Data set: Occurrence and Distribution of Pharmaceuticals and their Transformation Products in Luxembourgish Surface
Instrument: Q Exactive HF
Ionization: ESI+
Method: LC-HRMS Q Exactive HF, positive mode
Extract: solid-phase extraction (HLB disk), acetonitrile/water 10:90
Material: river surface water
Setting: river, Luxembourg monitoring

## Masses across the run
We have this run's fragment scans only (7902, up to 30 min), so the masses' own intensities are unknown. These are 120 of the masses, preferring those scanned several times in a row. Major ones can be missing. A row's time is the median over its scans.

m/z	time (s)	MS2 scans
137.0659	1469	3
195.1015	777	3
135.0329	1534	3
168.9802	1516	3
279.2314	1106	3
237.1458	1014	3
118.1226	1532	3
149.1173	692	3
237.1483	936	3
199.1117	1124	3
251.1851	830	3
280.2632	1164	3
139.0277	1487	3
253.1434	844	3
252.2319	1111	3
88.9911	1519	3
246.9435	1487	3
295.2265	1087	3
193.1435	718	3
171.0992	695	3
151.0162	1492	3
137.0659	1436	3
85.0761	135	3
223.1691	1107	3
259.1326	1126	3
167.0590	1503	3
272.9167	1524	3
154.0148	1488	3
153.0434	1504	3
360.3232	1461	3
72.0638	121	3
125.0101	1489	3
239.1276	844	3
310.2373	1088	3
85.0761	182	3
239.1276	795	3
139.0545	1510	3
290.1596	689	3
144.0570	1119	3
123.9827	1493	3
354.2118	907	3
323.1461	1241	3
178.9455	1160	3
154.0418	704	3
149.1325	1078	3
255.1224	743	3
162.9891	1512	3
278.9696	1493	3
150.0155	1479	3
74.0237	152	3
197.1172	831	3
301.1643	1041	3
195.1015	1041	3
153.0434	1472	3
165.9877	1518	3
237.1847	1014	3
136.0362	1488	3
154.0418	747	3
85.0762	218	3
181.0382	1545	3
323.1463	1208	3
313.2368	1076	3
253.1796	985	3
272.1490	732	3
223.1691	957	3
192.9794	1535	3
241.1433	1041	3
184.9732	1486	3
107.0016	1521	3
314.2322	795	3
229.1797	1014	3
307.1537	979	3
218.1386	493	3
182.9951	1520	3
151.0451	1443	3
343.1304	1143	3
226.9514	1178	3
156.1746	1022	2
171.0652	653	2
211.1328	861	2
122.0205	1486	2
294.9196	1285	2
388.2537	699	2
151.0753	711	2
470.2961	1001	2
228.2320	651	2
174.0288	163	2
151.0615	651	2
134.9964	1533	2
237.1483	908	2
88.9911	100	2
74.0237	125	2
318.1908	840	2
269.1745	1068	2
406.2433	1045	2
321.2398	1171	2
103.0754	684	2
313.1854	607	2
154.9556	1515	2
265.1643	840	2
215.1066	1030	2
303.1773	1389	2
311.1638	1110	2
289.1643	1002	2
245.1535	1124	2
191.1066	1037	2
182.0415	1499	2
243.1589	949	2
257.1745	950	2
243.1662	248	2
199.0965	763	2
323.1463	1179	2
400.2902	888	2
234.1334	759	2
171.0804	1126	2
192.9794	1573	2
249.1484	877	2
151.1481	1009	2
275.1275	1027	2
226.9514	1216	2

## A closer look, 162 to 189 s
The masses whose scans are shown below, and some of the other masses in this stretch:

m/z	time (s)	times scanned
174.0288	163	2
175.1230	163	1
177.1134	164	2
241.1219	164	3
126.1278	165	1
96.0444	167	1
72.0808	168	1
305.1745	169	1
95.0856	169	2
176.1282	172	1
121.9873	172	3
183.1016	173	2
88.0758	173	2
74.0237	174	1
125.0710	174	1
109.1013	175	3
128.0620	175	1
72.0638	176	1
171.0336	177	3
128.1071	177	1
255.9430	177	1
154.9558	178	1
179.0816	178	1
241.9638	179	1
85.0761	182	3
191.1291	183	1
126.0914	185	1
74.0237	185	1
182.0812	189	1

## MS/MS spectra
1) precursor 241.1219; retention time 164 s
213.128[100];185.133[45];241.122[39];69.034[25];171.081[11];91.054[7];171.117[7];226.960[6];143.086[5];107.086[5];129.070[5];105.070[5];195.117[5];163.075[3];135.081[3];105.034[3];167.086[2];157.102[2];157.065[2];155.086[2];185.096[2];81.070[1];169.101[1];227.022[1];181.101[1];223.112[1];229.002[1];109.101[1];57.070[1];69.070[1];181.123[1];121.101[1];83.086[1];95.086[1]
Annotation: The ion is C16H17O2+. Confidence 1.00.
Assigned peaks: 69.034 = C4H5O+; 91.054 = C7H7+; 105.070 = C8H9+; 107.086 = C8H11+; 129.070 = C10H9+; 143.086 = C11H11+ loss of C5H6O2; 171.081 = C12H11O+ loss of C4H6O; 171.117 = C13H15+ loss of C3H2O2; 185.133 = C14H17+ loss of C2O2; 195.117 = C15H15+ loss of CH2O2; 213.128 = C15H17O+ loss of CO; 241.122 = precursor

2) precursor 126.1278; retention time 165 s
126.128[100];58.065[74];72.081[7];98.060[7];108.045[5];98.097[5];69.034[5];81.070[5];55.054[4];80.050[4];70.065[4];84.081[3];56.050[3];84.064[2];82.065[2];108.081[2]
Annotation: The ion is C8H16N+. Confidence 0.97.
Assigned peaks: 55.054 = C4H7+ loss of C4H9N; 58.065 = C3H8N+ loss of C5H8; 70.065 = C4H8N+ loss of C4H8; 72.081 = C4H10N+ loss of C4H6; 81.070 = C6H9+ loss of C2H7N; 84.081 = C5H10N+ loss of C3H6; 98.097 = C6H12N+ loss of C2H4; 126.128 = precursor

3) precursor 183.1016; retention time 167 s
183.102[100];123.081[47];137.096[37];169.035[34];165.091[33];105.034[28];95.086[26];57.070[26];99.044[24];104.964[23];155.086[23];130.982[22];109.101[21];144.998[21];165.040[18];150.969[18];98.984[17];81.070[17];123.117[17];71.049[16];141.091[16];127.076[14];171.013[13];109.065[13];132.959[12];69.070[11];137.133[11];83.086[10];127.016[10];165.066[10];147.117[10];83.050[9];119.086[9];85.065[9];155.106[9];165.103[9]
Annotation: The ion is C10H15O3+. Confidence 1.00.
Assigned peaks: 57.070 = C4H9+; 69.070 = C5H9+; 71.049 = C4H7O+; 81.070 = C6H9+; 83.050 = C5H7O+; 83.086 = C6H11+; 85.065 = C5H9O+ loss of C5H6O2; 95.086 = C7H11+ loss of C3H4O3; 99.044 = C5H7O2+ loss of C5H8O; 105.034 = C7H5O+; 109.065 = C7H9O+ loss of C3H6O2; 109.101 = C8H13+ loss of C2H2O3; 119.086 = C9H11+ loss of CH2O2 + H2O; 123.081 = C8H11O+ loss of C2H4O2; 127.076 = C7H11O2+ loss of C3H4O; 137.096 = C9H13O+ loss of CH2O2; 141.091 = C8H13O2+ loss of C2H2O; 155.106 = C9H15O2+ loss of CO; 165.091 = C10H13O2+ loss of H2O; 183.102 = precursor
Structure candidates for C10H14O3 [M+H]+, most likely first: 8-methyl-3,7-dioxatricyclo[6.3.0.02,6]undecan-4-one, CC12CCCC1C1OC(=O)CC1O2 (0.14); none of these (0.86)

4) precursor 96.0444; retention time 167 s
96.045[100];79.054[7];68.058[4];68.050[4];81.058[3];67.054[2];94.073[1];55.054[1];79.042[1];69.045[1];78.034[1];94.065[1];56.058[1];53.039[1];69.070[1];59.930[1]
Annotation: Best ion formula, uncertain: C5H6NO+. May be an in-source fragment.

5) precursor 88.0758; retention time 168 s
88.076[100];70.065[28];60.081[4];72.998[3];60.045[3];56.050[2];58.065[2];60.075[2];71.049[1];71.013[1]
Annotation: C4H10NO+; most likely C4H9NO as [M+H]+. No structure assigned. Confidence 1.00.
Assigned peaks: 56.050 = C3H6N+ loss of CH4O; 58.065 = C3H8N+ loss of CH2O; 60.045 = C2H6NO+ loss of C2H4; 60.081 = C3H10N+ loss of CO; 70.065 = C4H8N+ loss of H2O; 71.049 = C4H7O+ loss of NH3; 88.076 = precursor
Structure candidates for C4H9NO [M+H]+, most likely first: 2-(1-Aziridinyl)ethanol, OCCN1CC1 (0.16); butanal oxime, CCCC=NO (0.03); N-propylformamide, CCCNC=O (0.03); none of these (0.78)

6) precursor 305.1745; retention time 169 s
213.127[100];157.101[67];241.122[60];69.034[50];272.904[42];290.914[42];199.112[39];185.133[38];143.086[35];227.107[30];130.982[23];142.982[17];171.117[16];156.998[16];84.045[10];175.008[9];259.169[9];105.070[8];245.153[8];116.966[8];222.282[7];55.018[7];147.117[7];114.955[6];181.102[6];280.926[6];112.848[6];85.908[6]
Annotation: The ion is C18H25O4+. Confidence 0.99.
Assigned peaks: 55.018 = C3H3O+; 69.034 = C4H5O+; 105.070 = C8H9+; 143.086 = C11H11+; 147.117 = C11H15+; 157.101 = C12H13+; 171.117 = C13H15+; 185.133 = C14H17+; 199.112 = C14H15O+; 213.127 = C15H17O+ loss of C3H8O3; 227.107 = C15H15O2+; 241.122 = C16H17O2+; 245.153 = C16H21O2+ loss of C2H4O2; 259.169 = C17H23O2+ loss of CH2O2

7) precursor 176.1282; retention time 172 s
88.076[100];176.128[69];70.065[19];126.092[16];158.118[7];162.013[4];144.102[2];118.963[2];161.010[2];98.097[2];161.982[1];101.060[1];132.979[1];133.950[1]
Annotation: C8H18NO3+; most likely C8H17NO3 as [M+H]+. No structure assigned. Confidence 0.99. Likely class: Carboxylic acids and derivatives.
Assigned peaks: 70.065 = C4H8N+; 88.076 = C4H10NO+ loss of C4H8O2; 126.092 = C7H12NO+; 158.118 = C8H16NO2+ loss of H2O; 176.128 = precursor
Structure candidates for C8H17NO3 [M+H]+, most likely first: methyl 3-(2-hydroxypropylamino)-2-methylpropanoate, COC(=O)C(C)CNCC(C)O (0.11); none of these (0.89)

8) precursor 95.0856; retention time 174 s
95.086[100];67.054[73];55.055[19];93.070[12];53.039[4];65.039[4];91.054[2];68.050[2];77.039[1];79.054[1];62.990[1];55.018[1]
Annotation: The ion is C7H11+. Confidence 1.00.
Assigned peaks: 53.039 = C4H5+ loss of C3H6; 55.055 = C4H7+ loss of C3H4; 65.039 = C5H5+ loss of C2H6; 67.054 = C5H7+ loss of C2H4; 95.086 = precursor

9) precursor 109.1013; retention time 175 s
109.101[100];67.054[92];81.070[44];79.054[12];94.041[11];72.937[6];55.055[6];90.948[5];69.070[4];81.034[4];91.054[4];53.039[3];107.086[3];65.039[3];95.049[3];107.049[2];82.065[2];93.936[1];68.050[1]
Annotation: The ion is C8H13+. Confidence 1.00.
Assigned peaks: 55.055 = C4H7+ loss of C4H6; 67.054 = C5H7+ loss of C3H6; 69.070 = C5H9+ loss of C3H4; 79.054 = C6H7+ loss of C2H6; 81.070 = C6H9+ loss of C2H4; 109.101 = precursor

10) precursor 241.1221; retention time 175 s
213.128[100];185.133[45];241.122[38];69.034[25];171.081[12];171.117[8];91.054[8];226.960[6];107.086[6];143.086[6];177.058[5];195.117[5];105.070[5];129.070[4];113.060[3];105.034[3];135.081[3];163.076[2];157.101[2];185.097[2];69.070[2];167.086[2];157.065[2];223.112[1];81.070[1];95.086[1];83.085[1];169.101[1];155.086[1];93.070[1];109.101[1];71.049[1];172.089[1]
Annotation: The ion is C16H17O2+. Confidence 1.00.
Assigned peaks: 69.034 = C4H5O+; 91.054 = C7H7+; 105.070 = C8H9+; 107.086 = C8H11+; 129.070 = C10H9+; 143.086 = C11H11+ loss of C5H6O2; 171.081 = C12H11O+ loss of C4H6O; 171.117 = C13H15+ loss of C3H2O2; 185.133 = C14H17+ loss of C2O2; 195.117 = C15H15+ loss of CH2O2; 213.128 = C15H17O+ loss of CO; 241.122 = precursor

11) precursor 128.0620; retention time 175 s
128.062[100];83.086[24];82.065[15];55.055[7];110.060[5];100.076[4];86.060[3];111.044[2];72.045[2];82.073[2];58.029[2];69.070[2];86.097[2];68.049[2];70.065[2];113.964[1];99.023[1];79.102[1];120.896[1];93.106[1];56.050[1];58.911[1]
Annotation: Unassigned.

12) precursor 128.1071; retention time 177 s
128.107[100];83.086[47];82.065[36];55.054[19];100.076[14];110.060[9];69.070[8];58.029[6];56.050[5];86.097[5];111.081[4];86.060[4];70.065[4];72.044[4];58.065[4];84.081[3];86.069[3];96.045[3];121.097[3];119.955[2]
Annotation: The ion is C7H14NO+. Confidence 1.00.
Assigned peaks: 55.054 = C4H7+ loss of C3H7NO; 56.050 = C3H6N+ loss of C4H8O; 58.029 = C2H4NO+ loss of C5H10; 58.065 = C3H8N+ loss of C4H6O; 69.070 = C5H9+ loss of C2H5NO; 70.065 = C4H8N+ loss of C3H6O; 72.044 = C3H6NO+ loss of C4H8; 82.065 = C5H8N+ loss of C2H6O; 83.086 = C6H11+ loss of CH3NO; 84.081 = C5H10N+ loss of C2H4O; 86.060 = C4H8NO+ loss of C3H6; 86.097 = C5H12N+ loss of C2H2O; 100.076 = C5H10NO+ loss of C2H4; 111.081 = C7H11O+ loss of NH3; 128.107 = precursor

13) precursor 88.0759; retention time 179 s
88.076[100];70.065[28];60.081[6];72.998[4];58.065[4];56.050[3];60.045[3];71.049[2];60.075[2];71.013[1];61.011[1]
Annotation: C4H10NO+; most likely C4H9NO as [M+H]+. No structure assigned. Confidence 1.00.
Assigned peaks: 56.050 = C3H6N+ loss of CH4O; 58.065 = C3H8N+ loss of CH2O; 60.045 = C2H6NO+ loss of C2H4; 60.081 = C3H10N+ loss of CO; 70.065 = C4H8N+ loss of H2O; 71.049 = C4H7O+ loss of NH3; 88.076 = precursor
Structure candidates for C4H9NO [M+H]+, most likely first: 2-(1-Aziridinyl)ethanol, OCCN1CC1 (0.16); butanal oxime, CCCC=NO (0.03); N-propylformamide, CCCNC=O (0.03); none of these (0.78)

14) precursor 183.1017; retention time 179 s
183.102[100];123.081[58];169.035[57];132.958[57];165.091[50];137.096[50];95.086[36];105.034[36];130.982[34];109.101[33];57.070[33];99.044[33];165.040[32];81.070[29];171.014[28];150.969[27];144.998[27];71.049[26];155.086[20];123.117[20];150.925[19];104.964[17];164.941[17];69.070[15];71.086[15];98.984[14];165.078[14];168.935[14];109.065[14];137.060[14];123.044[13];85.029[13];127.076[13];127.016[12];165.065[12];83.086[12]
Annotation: C10H15O3+; most likely C10H14O3 as [M+H]+. No structure assigned. Confidence 0.72.
Assigned peaks: 57.070 = C4H9+; 69.070 = C5H9+; 71.049 = C4H7O+; 71.086 = C5H11+; 81.070 = C6H9+; 83.086 = C6H11+; 85.029 = C4H5O2+ loss of C6H10O; 95.086 = C7H11+ loss of C3H4O3; 99.044 = C5H7O2+ loss of C5H8O; 105.034 = C7H5O+; 109.065 = C7H9O+ loss of C3H6O2; 109.101 = C8H13+ loss of C2H2O3; 123.044 = C7H7O2+ loss of C3H8O; 123.081 = C8H11O+ loss of C2H4O2; 127.076 = C7H11O2+ loss of C3H4O; 137.060 = C8H9O2+ loss of C2H6O; 137.096 = C9H13O+ loss of CH2O2; 165.091 = C10H13O2+ loss of H2O; 183.102 = precursor

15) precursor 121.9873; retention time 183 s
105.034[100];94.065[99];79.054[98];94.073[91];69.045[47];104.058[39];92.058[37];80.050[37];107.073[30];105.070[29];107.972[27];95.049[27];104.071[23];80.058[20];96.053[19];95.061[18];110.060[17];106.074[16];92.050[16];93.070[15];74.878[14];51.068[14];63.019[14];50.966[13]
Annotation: No annotation.

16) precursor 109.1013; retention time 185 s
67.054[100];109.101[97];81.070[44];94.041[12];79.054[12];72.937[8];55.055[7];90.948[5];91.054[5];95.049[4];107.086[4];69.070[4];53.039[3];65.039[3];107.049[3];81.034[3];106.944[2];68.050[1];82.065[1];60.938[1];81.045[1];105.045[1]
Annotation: The ion is C8H13+. Confidence 1.00.
Assigned peaks: 55.055 = C4H7+ loss of C4H6; 67.054 = C5H7+ loss of C3H6; 79.054 = C6H7+ loss of C2H6; 81.070 = C6H9+ loss of C2H4; 109.101 = precursor

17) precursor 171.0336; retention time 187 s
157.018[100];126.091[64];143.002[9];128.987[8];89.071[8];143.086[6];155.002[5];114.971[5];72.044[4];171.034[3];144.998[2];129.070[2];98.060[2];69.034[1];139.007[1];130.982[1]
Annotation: Likely calcium adduct ion: CaC7H10NNa+. Confidence 0.72.

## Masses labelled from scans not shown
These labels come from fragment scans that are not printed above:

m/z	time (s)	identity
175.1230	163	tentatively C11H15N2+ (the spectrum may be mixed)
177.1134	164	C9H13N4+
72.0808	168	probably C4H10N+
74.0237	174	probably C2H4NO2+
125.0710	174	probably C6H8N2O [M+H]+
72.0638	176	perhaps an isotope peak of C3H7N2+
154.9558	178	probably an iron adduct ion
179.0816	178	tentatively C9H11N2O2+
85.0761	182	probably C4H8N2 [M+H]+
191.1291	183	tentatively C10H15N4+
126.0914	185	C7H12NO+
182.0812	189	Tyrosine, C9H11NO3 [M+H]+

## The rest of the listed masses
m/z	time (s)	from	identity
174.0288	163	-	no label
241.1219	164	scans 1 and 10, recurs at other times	C16H17O2+ (perhaps background, or a peak's tail)
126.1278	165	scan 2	C8H16N+
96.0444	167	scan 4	tentatively C5H6NO+
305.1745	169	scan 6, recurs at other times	C18H25O4+ (perhaps background, or a peak's tail)
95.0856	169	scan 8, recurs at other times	C7H11+ (perhaps background, or a peak's tail)
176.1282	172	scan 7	probably C8H17NO3 [M+H]+
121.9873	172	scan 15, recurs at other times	no label (perhaps background, or a peak's tail)
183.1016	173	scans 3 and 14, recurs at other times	probably C10H14O3 [M+H]+ (perhaps background, or a peak's tail)
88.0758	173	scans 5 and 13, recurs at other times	probably C4H9NO [M+H]+ (perhaps background, or a peak's tail)
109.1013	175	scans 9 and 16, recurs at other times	C8H13+ (perhaps background, or a peak's tail)
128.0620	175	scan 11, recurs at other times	no label (perhaps background, or a peak's tail)
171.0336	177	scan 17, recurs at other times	probably a calcium adduct ion (perhaps background, or a peak's tail)
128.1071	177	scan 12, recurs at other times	C7H14NO+ (perhaps background, or a peak's tail)
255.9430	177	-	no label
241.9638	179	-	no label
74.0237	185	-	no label